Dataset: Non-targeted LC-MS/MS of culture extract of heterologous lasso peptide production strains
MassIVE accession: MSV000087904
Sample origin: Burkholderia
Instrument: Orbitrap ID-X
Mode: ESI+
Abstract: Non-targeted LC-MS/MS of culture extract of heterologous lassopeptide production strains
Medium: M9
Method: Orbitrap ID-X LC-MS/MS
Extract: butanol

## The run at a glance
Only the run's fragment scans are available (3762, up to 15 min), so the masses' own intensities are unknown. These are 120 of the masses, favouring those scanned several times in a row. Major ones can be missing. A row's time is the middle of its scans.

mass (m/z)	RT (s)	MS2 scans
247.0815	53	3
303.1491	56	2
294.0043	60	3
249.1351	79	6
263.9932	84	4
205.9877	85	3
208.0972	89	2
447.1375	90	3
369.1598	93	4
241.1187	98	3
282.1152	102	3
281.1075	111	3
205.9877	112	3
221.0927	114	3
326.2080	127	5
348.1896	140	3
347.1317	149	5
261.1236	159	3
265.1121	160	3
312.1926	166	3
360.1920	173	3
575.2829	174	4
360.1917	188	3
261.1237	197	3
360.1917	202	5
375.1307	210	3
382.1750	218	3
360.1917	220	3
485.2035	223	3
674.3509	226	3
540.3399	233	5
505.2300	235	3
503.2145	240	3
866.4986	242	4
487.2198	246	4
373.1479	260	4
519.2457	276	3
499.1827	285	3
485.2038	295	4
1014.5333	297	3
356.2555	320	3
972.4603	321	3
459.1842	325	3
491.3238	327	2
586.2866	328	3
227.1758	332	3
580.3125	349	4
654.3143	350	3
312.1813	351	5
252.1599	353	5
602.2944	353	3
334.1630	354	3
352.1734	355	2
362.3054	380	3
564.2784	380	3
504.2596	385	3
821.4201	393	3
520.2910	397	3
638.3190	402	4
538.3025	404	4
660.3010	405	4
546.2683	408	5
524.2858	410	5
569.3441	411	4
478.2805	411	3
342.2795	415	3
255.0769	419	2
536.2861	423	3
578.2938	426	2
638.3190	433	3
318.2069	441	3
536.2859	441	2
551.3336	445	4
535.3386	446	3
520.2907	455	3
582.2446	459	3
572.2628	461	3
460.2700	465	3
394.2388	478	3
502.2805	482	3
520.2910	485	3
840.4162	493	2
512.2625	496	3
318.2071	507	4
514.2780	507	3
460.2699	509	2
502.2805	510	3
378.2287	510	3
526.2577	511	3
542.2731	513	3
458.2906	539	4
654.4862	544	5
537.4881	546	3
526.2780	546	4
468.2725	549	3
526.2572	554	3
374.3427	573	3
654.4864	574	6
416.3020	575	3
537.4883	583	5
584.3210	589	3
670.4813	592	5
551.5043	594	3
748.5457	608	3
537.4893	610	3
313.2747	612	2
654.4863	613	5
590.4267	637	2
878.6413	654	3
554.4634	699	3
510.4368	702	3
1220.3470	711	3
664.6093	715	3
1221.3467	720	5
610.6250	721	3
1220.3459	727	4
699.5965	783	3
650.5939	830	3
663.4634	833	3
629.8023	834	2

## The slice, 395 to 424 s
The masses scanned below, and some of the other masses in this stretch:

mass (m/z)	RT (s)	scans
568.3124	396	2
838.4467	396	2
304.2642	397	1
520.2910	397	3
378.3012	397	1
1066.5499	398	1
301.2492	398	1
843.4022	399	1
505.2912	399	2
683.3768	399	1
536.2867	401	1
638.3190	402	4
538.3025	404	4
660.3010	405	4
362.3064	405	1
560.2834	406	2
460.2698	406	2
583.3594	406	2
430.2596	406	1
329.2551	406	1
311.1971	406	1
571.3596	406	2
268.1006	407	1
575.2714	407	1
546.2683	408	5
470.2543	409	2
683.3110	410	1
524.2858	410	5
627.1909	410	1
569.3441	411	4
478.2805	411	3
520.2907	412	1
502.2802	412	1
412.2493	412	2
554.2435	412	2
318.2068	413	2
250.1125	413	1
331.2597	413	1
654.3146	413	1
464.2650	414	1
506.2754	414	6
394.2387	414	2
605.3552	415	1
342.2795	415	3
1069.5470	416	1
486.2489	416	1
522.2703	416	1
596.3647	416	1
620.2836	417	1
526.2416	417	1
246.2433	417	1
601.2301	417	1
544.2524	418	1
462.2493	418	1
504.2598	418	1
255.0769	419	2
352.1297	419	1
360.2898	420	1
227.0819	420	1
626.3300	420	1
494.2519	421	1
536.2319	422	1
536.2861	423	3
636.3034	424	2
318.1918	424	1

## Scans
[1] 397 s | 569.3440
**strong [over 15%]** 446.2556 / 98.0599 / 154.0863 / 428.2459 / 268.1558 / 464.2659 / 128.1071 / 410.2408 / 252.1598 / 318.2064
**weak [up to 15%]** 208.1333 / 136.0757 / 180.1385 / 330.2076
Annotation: C29H49N2O9+; most likely C29H45NO9 as [M+NH4]+. No structure assigned. Confidence 0.96.
Peak formulas, by exact mass:
- 98.0599 = C5H8NO+
- 128.1071 = C7H14NO+
- 136.0757 = C8H10NO+
- 154.0863 = C8H12NO2+
- 180.1385 = C11H18NO+
- 208.1333 = C12H18NO2+
- 252.1598 = C14H22NO3+
- 318.2064 = C19H28NO3+
- 330.2076 = C20H28NO3+
- 410.2408 = C21H34N2O6+•
- 464.2659 = C25H38NO7+

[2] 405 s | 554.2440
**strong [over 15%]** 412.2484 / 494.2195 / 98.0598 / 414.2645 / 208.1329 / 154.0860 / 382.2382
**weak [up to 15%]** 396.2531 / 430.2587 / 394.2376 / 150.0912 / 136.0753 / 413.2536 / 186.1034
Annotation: Low-mass fragments fit 154.0860 C8H12NO2+, 150.0912 C9H12NO+, 98.0598 C5H8NO+. Tentative formulas, best first: C27H40NO9S+, score 0.19.

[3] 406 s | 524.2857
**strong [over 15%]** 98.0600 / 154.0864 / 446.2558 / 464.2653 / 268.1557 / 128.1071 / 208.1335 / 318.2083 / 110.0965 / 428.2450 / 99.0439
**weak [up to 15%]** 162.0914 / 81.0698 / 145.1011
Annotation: C27H42NO9+; most likely C27H41NO9 as [M+H]+. No structure assigned. Confidence 0.89.
Possible structures (probability):
- CC(=O)OC(C)C=CC(=O)NC1CC(C)C(CC=C(C)C=CC2OC(C)(O)C(O)C3(CO3)C2O)OC1C as [M+H]+ (18%)
- CC(=O)OC(C)C=CC(=O)NC1CC(C)C(CC=C(C)C=CC2OC(C)(O)C(O)C(O)(CO)C2O)OC1C as [M+H-H2O]+ (9%)
- none of these (73%)
Peak formulas, by exact mass:
- 81.0698 = C6H9+
- 98.0600 = C5H8NO+
- 99.0439 = C5H7O2+
- 110.0965 = C7H12N+
- 128.1071 = C7H14NO+
- 145.1011 = C11H13+
- 154.0864 = C8H12NO2+
- 162.0914 = C10H12NO+
- 208.1335 = C12H18NO2+
- 464.2653 = C25H38NO7+ loss of C2H4O2

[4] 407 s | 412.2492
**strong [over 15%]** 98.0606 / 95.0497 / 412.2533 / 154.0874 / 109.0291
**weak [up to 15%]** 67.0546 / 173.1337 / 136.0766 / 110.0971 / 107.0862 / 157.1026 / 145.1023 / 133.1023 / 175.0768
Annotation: Low-mass fragments fit 98.0606 C5H8NO+, 95.0497 C6H7O+, 67.0546 C5H7+.

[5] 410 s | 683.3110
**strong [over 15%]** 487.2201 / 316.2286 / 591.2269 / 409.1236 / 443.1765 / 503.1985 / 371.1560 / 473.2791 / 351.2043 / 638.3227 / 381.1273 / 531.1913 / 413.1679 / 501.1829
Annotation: Not annotated.

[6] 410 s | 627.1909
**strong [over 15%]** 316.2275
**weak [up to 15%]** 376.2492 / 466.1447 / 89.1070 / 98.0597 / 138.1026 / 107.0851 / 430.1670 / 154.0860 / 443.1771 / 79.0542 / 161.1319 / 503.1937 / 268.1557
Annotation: Low-mass fragments fit 138.1026 C7H12N3+, 98.0597 C5H8NO+, 89.1070 C4H13N2+.

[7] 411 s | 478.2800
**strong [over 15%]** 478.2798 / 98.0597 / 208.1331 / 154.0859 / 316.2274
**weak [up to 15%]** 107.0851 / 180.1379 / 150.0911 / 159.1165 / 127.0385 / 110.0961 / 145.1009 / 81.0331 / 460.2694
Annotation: C26H40NO7+; most likely C26H39NO7 as [M+H]+. No structure assigned. Confidence 0.82.
Possible structures (probability):
- CC(=O)OC(C)C=CC(=O)NC1CC(C)C(CC=C(C)C=CC2OCCC3(CO3)C2O)OC1C as [M+H]+ (43%)
- CC(=CCC1OC(C)C(NC(=O)C=CC(C)O)CC1C)CCC1OC(CC(=O)O)CC2(CO2)C1O as [M+H-H2O]+ (4%)
- none of these (53%)
Peak formulas, by exact mass:
- 81.0331 = C5H5O+
- 98.0597 = C5H8NO+
- 107.0851 = C8H11+
- 110.0961 = C7H12N+
- 127.0385 = C6H7O3+
- 145.1009 = C11H13+
- 150.0911 = C9H12NO+
- 154.0859 = C8H12NO2+
- 159.1165 = C12H15+
- 180.1379 = C11H18NO+
- 208.1331 = C12H18NO2+
- 316.2274 = C20H30NO2+
- 460.2694 = C26H38NO6+ loss of H2O
- 478.2798 = precursor

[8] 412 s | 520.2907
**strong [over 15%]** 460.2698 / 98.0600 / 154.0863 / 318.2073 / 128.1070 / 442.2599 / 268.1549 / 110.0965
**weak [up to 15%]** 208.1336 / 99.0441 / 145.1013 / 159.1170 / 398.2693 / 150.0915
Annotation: C28H42NO8+; most likely C28H41NO8 as [M+H]+. No structure assigned. Confidence 0.86.
Possible structures (probability):
- Thailanstatin D, CC(=O)OC(C)C=CC(=O)NC1CC(C)C(CC=C(C)C=CC2CC3(CO3)CC(CC(=O)O)O2)OC1C as [M+H]+ (20%)
- CC(=O)OC(C)C=CC(=O)NC1CC(C)C(CC=C(C)C=CC2OC(CC(=O)O)CC(CO)C2O)OC1C as [M+H-H2O]+ (4%)
- CC(=O)OC(C)C=CC(=O)NC1CC(C)C(CC=C(C)C=CC2OC(CC=O)CC3(CO3)C2O)OC1C as [M+H]+ (4%)
- none of these (72%)
Peak formulas, by exact mass:
- 98.0600 = C5H8NO+
- 99.0441 = C5H7O2+
- 110.0965 = C7H12N+
- 128.1070 = C7H14NO+
- 145.1013 = C11H13+
- 150.0915 = C9H12NO+
- 154.0863 = C8H12NO2+
- 159.1170 = C12H15+
- 208.1336 = C12H18NO2+
- 268.1549 = C14H22NO4+
- 318.2073 = C19H28NO3+
- 398.2693 = C25H36NO3+
- 442.2599 = C26H36NO5+ loss of C2H6O3
- 460.2698 = C26H38NO6+ loss of C2H4O2

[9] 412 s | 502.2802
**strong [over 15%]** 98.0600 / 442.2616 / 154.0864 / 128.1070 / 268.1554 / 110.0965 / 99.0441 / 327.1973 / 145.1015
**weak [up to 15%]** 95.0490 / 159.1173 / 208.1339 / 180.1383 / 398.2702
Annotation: Elutes with scan 8, and together they fit one molecule, C28H41NO8, as [M+H]+ there and [M+H-H2O]+ here. That would make the ion C28H40NO7+.
Possible structures for C28H41NO8 [M+H-H2O]+ (probability):
- Thailanstatin D, CC(=O)OC(C)C=CC(=O)NC1CC(C)C(CC=C(C)C=CC2CC3(CO3)CC(CC(=O)O)O2)OC1C (19%)
- CC(=O)OC(C)C=CC(=O)NC1CC(C)C(CC=C(C)C=CC2OC(CC=O)CC3(CO3)C2O)OC1C (7%)
- Spliceostatin D, C=C1CC(CC(=O)O)OC(C=CC(C)=CCC2OC(C)C(NC(=O)C=CC(C)OC(C)=O)CC2C)C1O (6%)
- none of these (68%)
Peak formulas, by exact mass:
- 95.0490 = C6H7O+
- 98.0600 = C5H8NO+
- 99.0441 = C5H7O2+
- 110.0965 = C7H12N+
- 128.1070 = C7H14NO+
- 145.1015 = C11H13+
- 154.0864 = C8H12NO2+
- 159.1173 = C12H15+
- 180.1383 = C11H18NO+
- 208.1339 = C12H18NO2+
- 398.2702 = C25H36NO3+

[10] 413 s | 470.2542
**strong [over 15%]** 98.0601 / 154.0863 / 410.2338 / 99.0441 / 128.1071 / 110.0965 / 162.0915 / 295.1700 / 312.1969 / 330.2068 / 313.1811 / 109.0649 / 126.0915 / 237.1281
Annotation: Level 3: related to the [M+H-2H2O]+ ion of a known compound, CC(=O)OC(C)C=CC(=O)NC1CC(C)C(CC=C(C)C=CC2OC(C)(O)CC3(CO3)C2O)OC1C, with -H2 (-2.0157 Da). That gives C27H36NO6+. The link is tentative.
Peak formulas, by exact mass:
- 98.0601 = C5H8NO+
- 99.0441 = C5H7O2+
- 109.0649 = C7H9O+
- 110.0965 = C7H12N+
- 126.0915 = C7H12NO+
- 128.1071 = C7H14NO+
- 154.0863 = C8H12NO2+
- 162.0915 = C10H12NO+
- 237.1281 = C17H17O+
- 295.1700 = C20H23O2+
- 312.1969 = C20H26NO2+
- 330.2068 = C20H28NO3+
- 410.2338 = C25H32NO4+ loss of C2H4O2

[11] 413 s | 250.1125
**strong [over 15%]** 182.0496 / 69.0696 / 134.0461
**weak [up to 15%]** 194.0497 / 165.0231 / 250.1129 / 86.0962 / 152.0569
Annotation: [M+H]+ of C11H15N5S; best candidate, uncertain: N-(3-methylbut-2-enyl)-2-methylsulfanyl-7H-purin-6-amine, CSc1nc(NCC=C(C)C)c2[nH]cnc2n1. Confidence 0.51.
Possible structures for C11H15N5S [M+H]+ (probability):
- N-(3-methylbut-2-enyl)-2-methylsulfanyl-7H-purin-6-amine, CSc1nc(NCC=C(C)C)c2[nH]cnc2n1 (51%)
- none of these (49%)
Peak formulas, by exact mass:
- 69.0696 = C5H9+
- 86.0962 = C5H12N+
- 134.0461 = C5H4N5+
- 165.0231 = C6H5N4S+ loss of C5H11N
- 182.0496 = C6H8N5S+ loss of C5H8
- 194.0497 = C7H8N5S+ loss of C4H8
- 250.1129 = precursor

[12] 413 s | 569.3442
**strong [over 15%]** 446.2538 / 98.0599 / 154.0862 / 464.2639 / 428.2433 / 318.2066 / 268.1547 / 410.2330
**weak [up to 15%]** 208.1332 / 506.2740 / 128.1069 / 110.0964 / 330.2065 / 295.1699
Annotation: C29H49N2O9+; most likely C29H45NO9 as [M+NH4]+. No structure assigned. Confidence 0.98.
Peak formulas, by exact mass:
- 98.0599 = C5H8NO+
- 110.0964 = C7H12N+
- 128.1069 = C7H14NO+
- 154.0862 = C8H12NO2+
- 208.1332 = C12H18NO2+
- 268.1547 = C14H22NO4+
- 295.1699 = C20H23O2+
- 318.2066 = C19H28NO3+
- 330.2065 = C20H28NO3+
- 464.2639 = C25H38NO7+
- 506.2740 = C27H40NO8+

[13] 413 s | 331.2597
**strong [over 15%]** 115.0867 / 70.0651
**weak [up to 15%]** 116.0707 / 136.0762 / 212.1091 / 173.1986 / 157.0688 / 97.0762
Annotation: Tentatively 3-hydroxylauroyl ornithine, CCCCCCCCCC(O)CC(=O)NC(CCCN)C(=O)O or a related isomer (C17H34N2O4, [M+H]+). Confidence 0.59.
Peak formulas, by exact mass:
- 70.0651 = C4H8N+
- 115.0867 = C5H11N2O+
- 116.0707 = C5H10NO2+
- 136.0762 = C8H10NO+

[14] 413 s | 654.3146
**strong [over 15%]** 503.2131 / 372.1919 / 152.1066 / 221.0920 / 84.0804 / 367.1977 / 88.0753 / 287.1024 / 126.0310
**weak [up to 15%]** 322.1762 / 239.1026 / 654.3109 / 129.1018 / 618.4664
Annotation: C33H44N5O9+; most likely C33H43N5O9 as [M+H]+. No structure assigned. Confidence 0.84.
Peak formulas, by exact mass:
- 84.0804 = C5H10N+
- 88.0753 = C4H10NO+
- 126.0310 = C6H6O3+•
- 129.1018 = C6H13N2O+
- 152.1066 = C9H14NO+
- 221.0920 = C11H13N2O3+
- 239.1026 = C11H15N2O4+
- 287.1024 = C15H15N2O4+
- 322.1762 = C16H24N3O4+
- 372.1919 = C20H26N3O4+
- 503.2131 = C24H31N4O8+
- 654.3109 = precursor

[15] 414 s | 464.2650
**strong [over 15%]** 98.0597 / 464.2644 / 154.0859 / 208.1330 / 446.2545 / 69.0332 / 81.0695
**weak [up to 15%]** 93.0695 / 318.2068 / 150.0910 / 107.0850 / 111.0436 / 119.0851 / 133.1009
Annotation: Composition C25H38NO7+; not identified further. Confidence 0.99.
Peak formulas, by exact mass:
- 69.0332 = C4H5O+
- 81.0695 = C6H9+
- 93.0695 = C7H9+
- 98.0597 = C5H8NO+
- 107.0850 = C8H11+
- 111.0436 = C6H7O2+
- 119.0851 = C9H11+
- 133.1009 = C10H13+
- 150.0910 = C9H12NO+
- 154.0859 = C8H12NO2+
- 208.1330 = C12H18NO2+
- 318.2068 = C19H28NO3+
- 446.2545 = C25H36NO6+ loss of H2O
- 464.2644 = precursor

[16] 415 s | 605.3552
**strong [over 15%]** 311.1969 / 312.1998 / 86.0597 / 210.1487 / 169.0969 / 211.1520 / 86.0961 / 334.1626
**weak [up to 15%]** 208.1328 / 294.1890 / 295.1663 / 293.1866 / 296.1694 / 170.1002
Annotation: Best ion formula, uncertain: C31H49N4O8+. Confidence 0.53.
Peak formulas, by exact mass:
- 86.0597 = C4H8NO+
- 86.0961 = C5H12N+
- 169.0969 = C8H13N2O2+
- 208.1328 = C12H18NO2+
- 210.1487 = C12H20NO2+
- 293.1866 = C16H25N2O3+
- 295.1663 = C15H23N2O4+
- 311.1969 = C16H27N2O4+

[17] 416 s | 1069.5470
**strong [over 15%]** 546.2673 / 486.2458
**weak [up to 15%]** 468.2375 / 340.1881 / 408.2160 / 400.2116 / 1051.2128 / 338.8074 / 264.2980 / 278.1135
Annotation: Composition C54H82N2NaO18+; not identified further. Another ion of the same compound would help confirm this. Much of the strong signal is not assigned to this ion.

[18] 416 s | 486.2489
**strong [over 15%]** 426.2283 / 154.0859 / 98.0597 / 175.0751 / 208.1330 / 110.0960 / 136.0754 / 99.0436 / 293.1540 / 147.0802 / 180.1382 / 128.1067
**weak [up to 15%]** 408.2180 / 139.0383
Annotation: Composition C27H36NO7+; not identified further. Confidence 0.99.
Peak formulas, by exact mass:
- 98.0597 = C5H8NO+
- 99.0436 = C5H7O2+
- 110.0960 = C7H12N+
- 128.1067 = C7H14NO+
- 136.0754 = C8H10NO+
- 139.0383 = C7H7O3+
- 147.0802 = C10H11O+
- 154.0859 = C8H12NO2+
- 175.0751 = C11H11O2+
- 180.1382 = C11H18NO+
- 208.1330 = C12H18NO2+
- 293.1540 = C20H21O2+
- 408.2180 = C25H30NO4+ loss of C2H6O3
- 426.2283 = C25H32NO5+ loss of C2H4O2

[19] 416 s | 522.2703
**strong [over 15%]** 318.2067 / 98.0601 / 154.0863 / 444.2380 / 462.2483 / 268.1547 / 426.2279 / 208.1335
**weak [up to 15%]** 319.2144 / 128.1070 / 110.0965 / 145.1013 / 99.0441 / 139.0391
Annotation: C27H40NO9+; most likely C27H39NO9 as [M+H]+. No structure assigned. Confidence 0.82.
Peak formulas, by exact mass:
- 98.0601 = C5H8NO+
- 99.0441 = C5H7O2+
- 110.0965 = C7H12N+
- 128.1070 = C7H14NO+
- 139.0391 = C7H7O3+
- 145.1013 = C11H13+
- 154.0863 = C8H12NO2+
- 208.1335 = C12H18NO2+
- 268.1547 = C14H22NO4+
- 318.2067 = C19H28NO3+
- 319.2144 = C19H29NO3+•
- 426.2279 = C25H32NO5+
- 444.2380 = C25H34NO6+ loss of C2H6O3
- 462.2483 = C25H36NO7+ loss of C2H4O2

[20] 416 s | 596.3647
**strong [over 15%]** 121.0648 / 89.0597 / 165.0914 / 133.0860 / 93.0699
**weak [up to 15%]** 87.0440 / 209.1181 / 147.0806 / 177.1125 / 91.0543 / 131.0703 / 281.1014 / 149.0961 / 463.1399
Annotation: Likely OCCOCCOCCOCCOCCOCCOCCOCCOCCOCCOCCOc1ccccc1 (C28H50O12, [M+NH4]+). Confidence 0.76.
Possible structures for C28H50O12 [M+NH4]+ (probability):
- OCCOCCOCCOCCOCCOCCOCCOCCOCCOCCOCCOc1ccccc1 (76%)
- none of these (24%)
Peak formulas, by exact mass:
- 87.0440 = C4H7O2+
- 89.0597 = C4H9O2+ (piece *CCOCCO)
- 91.0543 = C7H7+
- 93.0699 = C7H9+
- 121.0648 = C8H9O+ (piece *CCOc1ccccc1)
- 131.0703 = C6H11O3+
- 133.0860 = C6H13O3+ (piece *CCOCCOCCO)
- 147.0806 = C10H11O+
- 149.0961 = C10H13O+
- 165.0914 = C10H13O2+ (piece *CCOCCOc1ccccc1)
- 177.1125 = C8H17O4+ (piece *CCOCCOCCOCCO)
- 209.1181 = C12H17O3+ (piece *CCOCCOCCOc1ccccc1)
- 281.1014 = C14H17O6+

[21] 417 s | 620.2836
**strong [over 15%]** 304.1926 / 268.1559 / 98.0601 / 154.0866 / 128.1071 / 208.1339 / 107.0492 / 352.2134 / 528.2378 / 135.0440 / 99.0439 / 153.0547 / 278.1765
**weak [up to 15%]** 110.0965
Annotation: Low-mass fragments fit 154.0866 C8H12NO2+, 153.0547 C8H9O3+, 128.1071 C7H14NO+, 110.0965 C7H12N+, 107.0492 C7H7O+, 99.0439 C5H7O2+, 98.0601 C5H8NO+.

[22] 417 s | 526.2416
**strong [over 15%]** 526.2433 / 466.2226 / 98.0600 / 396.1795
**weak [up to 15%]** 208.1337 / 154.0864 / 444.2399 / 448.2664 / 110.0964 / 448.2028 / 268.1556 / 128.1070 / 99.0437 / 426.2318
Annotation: C27H37NNaO8+; most likely C27H37NO8 as [M+Na]+. No structure assigned. Confidence 0.85.
Peak formulas, by exact mass:
- 98.0600 = C5H8NO+
- 99.0437 = C5H7O2+
- 110.0964 = C7H12N+
- 128.1070 = C7H14NO+
- 154.0864 = C8H12NO2+
- 208.1337 = C12H18NO2+
- 466.2226 = C27H32NO6+
- 526.2433 = precursor

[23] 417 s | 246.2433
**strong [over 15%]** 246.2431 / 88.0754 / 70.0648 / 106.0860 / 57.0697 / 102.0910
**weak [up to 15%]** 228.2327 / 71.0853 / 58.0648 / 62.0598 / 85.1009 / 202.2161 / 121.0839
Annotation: Composition C14H32NO2+; not identified further. Confidence 1.00.
Peak formulas, by exact mass:
- 57.0697 = C4H9+
- 71.0853 = C5H11+
- 228.2327 = C14H30NO+ loss of H2O
- 246.2431 = precursor

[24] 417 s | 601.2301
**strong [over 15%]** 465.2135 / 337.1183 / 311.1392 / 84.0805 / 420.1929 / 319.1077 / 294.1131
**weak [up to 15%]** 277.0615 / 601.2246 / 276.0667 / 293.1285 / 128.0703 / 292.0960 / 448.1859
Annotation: Low-mass fragments fit 128.0703 C6H10NO2+, 84.0805 C5H10N+. Commonly read as 84.0805 (lysine or pipecolate immonium), though other structures fit. Tentative formulas, best first: C32H33N4O8+, score 0.09.

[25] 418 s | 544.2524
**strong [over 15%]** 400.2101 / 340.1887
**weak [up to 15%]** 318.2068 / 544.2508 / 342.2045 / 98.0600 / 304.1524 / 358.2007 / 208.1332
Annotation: Elutes with scan 19, and the two masses fit one molecule, C27H39NO9, as [M+H]+ there and [M+Na]+ here. That would make the ion C27H39NNaO9+.
Possible structures for C27H39NO9 [M+Na]+ (probability):
- CC(=O)OC(C)C=CC(=O)NC1CC(C)C(CC=C(C)C=CC2CC3(CO3)CC(OC(=O)O)O2)OC1C (8%)
- CC(=O)OC(C)C=CC(=O)NC1CC(C)C(CC=C(C)C=CC2OC(C)(O)C(=O)C3(CO3)C2O)OC1C (in silico) (4%)
- none of these (88%)
Peak formulas, by exact mass:
- 98.0600 = C5H8NO+
- 318.2068 = C19H28NO3+
- 340.1887 = C19H27NNaO3+
- 342.2045 = C19H29NNaO3+
- 400.2101 = C21H31NNaO5+
- 544.2508 = precursor

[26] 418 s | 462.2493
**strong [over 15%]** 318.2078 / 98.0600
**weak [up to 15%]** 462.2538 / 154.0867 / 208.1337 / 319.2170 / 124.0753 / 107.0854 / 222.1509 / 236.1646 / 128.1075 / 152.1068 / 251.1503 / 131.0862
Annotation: Composition C25H36NO7+; not identified further.

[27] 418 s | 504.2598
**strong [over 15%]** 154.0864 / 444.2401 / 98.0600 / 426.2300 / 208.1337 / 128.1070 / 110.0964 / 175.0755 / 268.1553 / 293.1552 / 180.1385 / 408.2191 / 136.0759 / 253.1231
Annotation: Comes out with scan 22, and together they fit one molecule, C27H37NO8, as [M+Na]+ there and [M+H]+ here. The ion is then C27H38NO8+.
Peak formulas, by exact mass:
- 98.0600 = C5H8NO+
- 110.0964 = C7H12N+
- 128.1070 = C7H14NO+
- 136.0759 = C8H10NO+
- 154.0864 = C8H12NO2+
- 175.0755 = C11H11O2+
- 180.1385 = C11H18NO+
- 208.1337 = C12H18NO2+
- 253.1231 = C17H17O2+
- 268.1553 = C14H22NO4+

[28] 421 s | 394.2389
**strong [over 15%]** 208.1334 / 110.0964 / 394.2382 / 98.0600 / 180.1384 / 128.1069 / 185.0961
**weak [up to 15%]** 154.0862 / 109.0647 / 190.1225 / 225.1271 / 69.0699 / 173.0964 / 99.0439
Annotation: Composition C25H32NO3+; not identified further. Another ion of the same compound would help confirm this. Confidence 0.91.
Peak formulas, by exact mass:
- 69.0699 = C5H9+
- 98.0600 = C5H8NO+
- 99.0439 = C5H7O2+
- 109.0647 = C7H9O+
- 110.0964 = C7H12N+
- 128.1069 = C7H14NO+
- 154.0862 = C8H12NO2+
- 173.0964 = C12H13O+
- 180.1384 = C11H18NO+
- 185.0961 = C13H13O+
- 190.1225 = C12H16NO+
- 208.1334 = C12H18NO2+
- 225.1271 = C16H17O+
- 394.2382 = precursor

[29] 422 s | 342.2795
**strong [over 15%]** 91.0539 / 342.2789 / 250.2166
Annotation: Composition C23H36NO+; not identified further. Confidence 0.98.
Possible structures for C23H35NO [M+H]+ (probability):
- 1-(8-benzyl-8-azabicyclo[3.2.1]octan-3-yl)nonan-1-one, CCCCCCCCC(=O)C1CC2CCC(C1)N2Cc1ccccc1 (27%)
- 1-(9-benzyl-9-azabicyclo[3.3.1]nonan-3-yl)octan-1-one, CCCCCCCC(=O)C1CC2CCCC(C1)N2Cc1ccccc1 (26%)
- 9-benzyl-7-nonyl-3-oxa-9-azabicyclo[3.3.1]non-6-ene, CCCCCCCCCC1=CC2COCC(C1)N2Cc1ccccc1 (5%)
- none of these (42%)
Peak formulas, by exact mass:
- 91.0539 = C7H7+
- 250.2166 = C16H28NO+ loss of C7H8
- 342.2789 = precursor

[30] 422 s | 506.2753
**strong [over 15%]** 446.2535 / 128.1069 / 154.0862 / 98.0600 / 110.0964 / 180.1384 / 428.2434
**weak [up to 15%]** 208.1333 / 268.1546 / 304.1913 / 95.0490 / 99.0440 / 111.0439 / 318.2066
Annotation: C27H40NO8+; most likely C27H39NO8 as [M+H]+. No structure assigned. Confidence 0.82.
Peak formulas, by exact mass:
- 95.0490 = C6H7O+
- 98.0600 = C5H8NO+
- 99.0440 = C5H7O2+
- 110.0964 = C7H12N+
- 111.0439 = C6H7O2+
- 128.1069 = C7H14NO+
- 154.0862 = C8H12NO2+
- 180.1384 = C11H18NO+
- 208.1333 = C12H18NO2+
- 268.1546 = C14H22NO4+
- 304.1913 = C18H26NO3+
- 318.2066 = C19H28NO3+
- 428.2434 = C25H34NO5+ loss of C2H6O3
- 446.2535 = C25H36NO6+ loss of C2H4O2

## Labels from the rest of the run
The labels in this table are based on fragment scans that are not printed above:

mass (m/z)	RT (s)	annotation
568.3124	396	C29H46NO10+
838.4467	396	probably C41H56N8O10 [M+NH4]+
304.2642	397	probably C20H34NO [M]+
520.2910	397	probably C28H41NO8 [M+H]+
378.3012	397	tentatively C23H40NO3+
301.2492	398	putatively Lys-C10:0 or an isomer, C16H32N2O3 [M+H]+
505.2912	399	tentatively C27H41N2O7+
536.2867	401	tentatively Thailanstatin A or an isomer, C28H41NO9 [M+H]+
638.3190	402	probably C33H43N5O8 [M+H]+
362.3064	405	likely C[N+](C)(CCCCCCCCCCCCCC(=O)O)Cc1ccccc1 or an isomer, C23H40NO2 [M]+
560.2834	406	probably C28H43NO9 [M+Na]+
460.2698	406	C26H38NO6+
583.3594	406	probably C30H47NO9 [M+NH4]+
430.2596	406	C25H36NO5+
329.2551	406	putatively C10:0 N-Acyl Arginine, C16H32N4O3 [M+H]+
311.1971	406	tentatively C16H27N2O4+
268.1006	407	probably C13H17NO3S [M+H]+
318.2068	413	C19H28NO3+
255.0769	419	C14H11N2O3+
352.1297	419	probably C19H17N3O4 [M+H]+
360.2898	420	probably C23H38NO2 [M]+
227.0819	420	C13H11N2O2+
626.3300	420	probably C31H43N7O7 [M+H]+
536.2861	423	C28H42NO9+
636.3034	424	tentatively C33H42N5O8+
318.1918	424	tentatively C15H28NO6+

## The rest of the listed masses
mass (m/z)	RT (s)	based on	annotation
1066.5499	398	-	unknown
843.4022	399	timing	probably [M+Na]+ of the molecule that gives 838.4467 (C41H56N8O10)
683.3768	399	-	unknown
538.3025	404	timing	probably [M+H]+ of the molecule that gives 560.2834 (C28H43NO9)
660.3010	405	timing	probably [M+Na]+ of the molecule that gives 638.3190 (C33H43N5O8)
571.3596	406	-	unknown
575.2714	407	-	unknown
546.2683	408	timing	probably [M+Na]+ of the molecule that gives 524.2858 (C27H41NO9)
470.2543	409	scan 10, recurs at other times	C27H36NO6+ (perhaps background, or a peak's tail)
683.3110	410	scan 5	unknown
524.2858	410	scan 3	probably C27H41NO9 [M+H]+
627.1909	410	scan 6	unknown
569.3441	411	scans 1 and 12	probably C29H45NO9 [M+NH4]+
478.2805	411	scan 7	probably C26H39NO7 [M+H]+
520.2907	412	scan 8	probably C28H41NO8 [M+H]+
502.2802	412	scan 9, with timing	probably [M+H-H2O]+ of the molecule that gives 520.2907 (C28H41NO8)
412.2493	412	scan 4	unknown
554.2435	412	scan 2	unknown
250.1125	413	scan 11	tentatively N-(3-methylbut-2-enyl)-2-methylsulfanyl-7H-purin-6-amine, C11H15N5S [M+H]+
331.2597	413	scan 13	tentatively 3-hydroxylauroyl ornithine or an isomer, C17H34N2O4 [M+H]+
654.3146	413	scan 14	probably C33H43N5O9 [M+H]+
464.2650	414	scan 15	C25H38NO7+
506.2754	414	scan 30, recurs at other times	probably C27H39NO8 [M+H]+ (perhaps background, or a peak's tail)
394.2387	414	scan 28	probably C25H32NO3+
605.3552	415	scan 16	tentatively C31H49N4O8+
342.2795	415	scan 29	C23H36NO+
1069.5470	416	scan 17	probably C54H82N2NaO18+ (the spectrum may be mixed)
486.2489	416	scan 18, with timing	probably [M+H-2H2O]+ of the molecule that gives 522.2703 (C27H39NO9)
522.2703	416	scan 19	probably C27H39NO9 [M+H]+
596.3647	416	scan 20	likely OCCOCCOCCOCCOCCOCCOCCOCCOCCOCCOCCOc1ccccc1, C28H50O12 [M+NH4]+, usually a lab contaminant
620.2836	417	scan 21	unknown
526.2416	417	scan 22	probably C27H37NO8 [M+Na]+
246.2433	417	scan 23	C14H32NO2+
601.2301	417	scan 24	unknown
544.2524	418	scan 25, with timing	probably [M+Na]+ of the molecule that gives 522.2703 (C27H39NO9)
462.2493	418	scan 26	probably C25H36NO7+
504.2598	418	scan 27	probably C27H37NO8 [M+H]+
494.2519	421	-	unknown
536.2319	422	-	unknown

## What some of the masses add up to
- At 396 s, 2 masses probably come from one molecule, C41H56N8O10: 838.4467 [M+NH4]+ and 843.4022 [M+Na]+.
- At 402 s, 2 masses probably come from one molecule, C33H43N5O8: 638.3190 [M+H]+ and 660.3010 [M+Na]+.
- At 406 s, 2 masses probably come from one molecule, C28H43NO9: 560.2834 [M+Na]+ and 538.3025 [M+H]+.
- At 410 s, 2 masses probably come from one molecule, C27H41NO9: 524.2858 [M+H]+ and 546.2683 [M+Na]+.
- At 412 s, 2 masses probably come from one molecule, C28H41NO8: 520.2907 [M+H]+ and 502.2802 [M+H-H2O]+.
- At 416 s, 3 masses probably come from one molecule, C27H39NO9: 522.2703 [M+H]+, 544.2524 [M+Na]+ and 486.2489 [M+H-2H2O]+.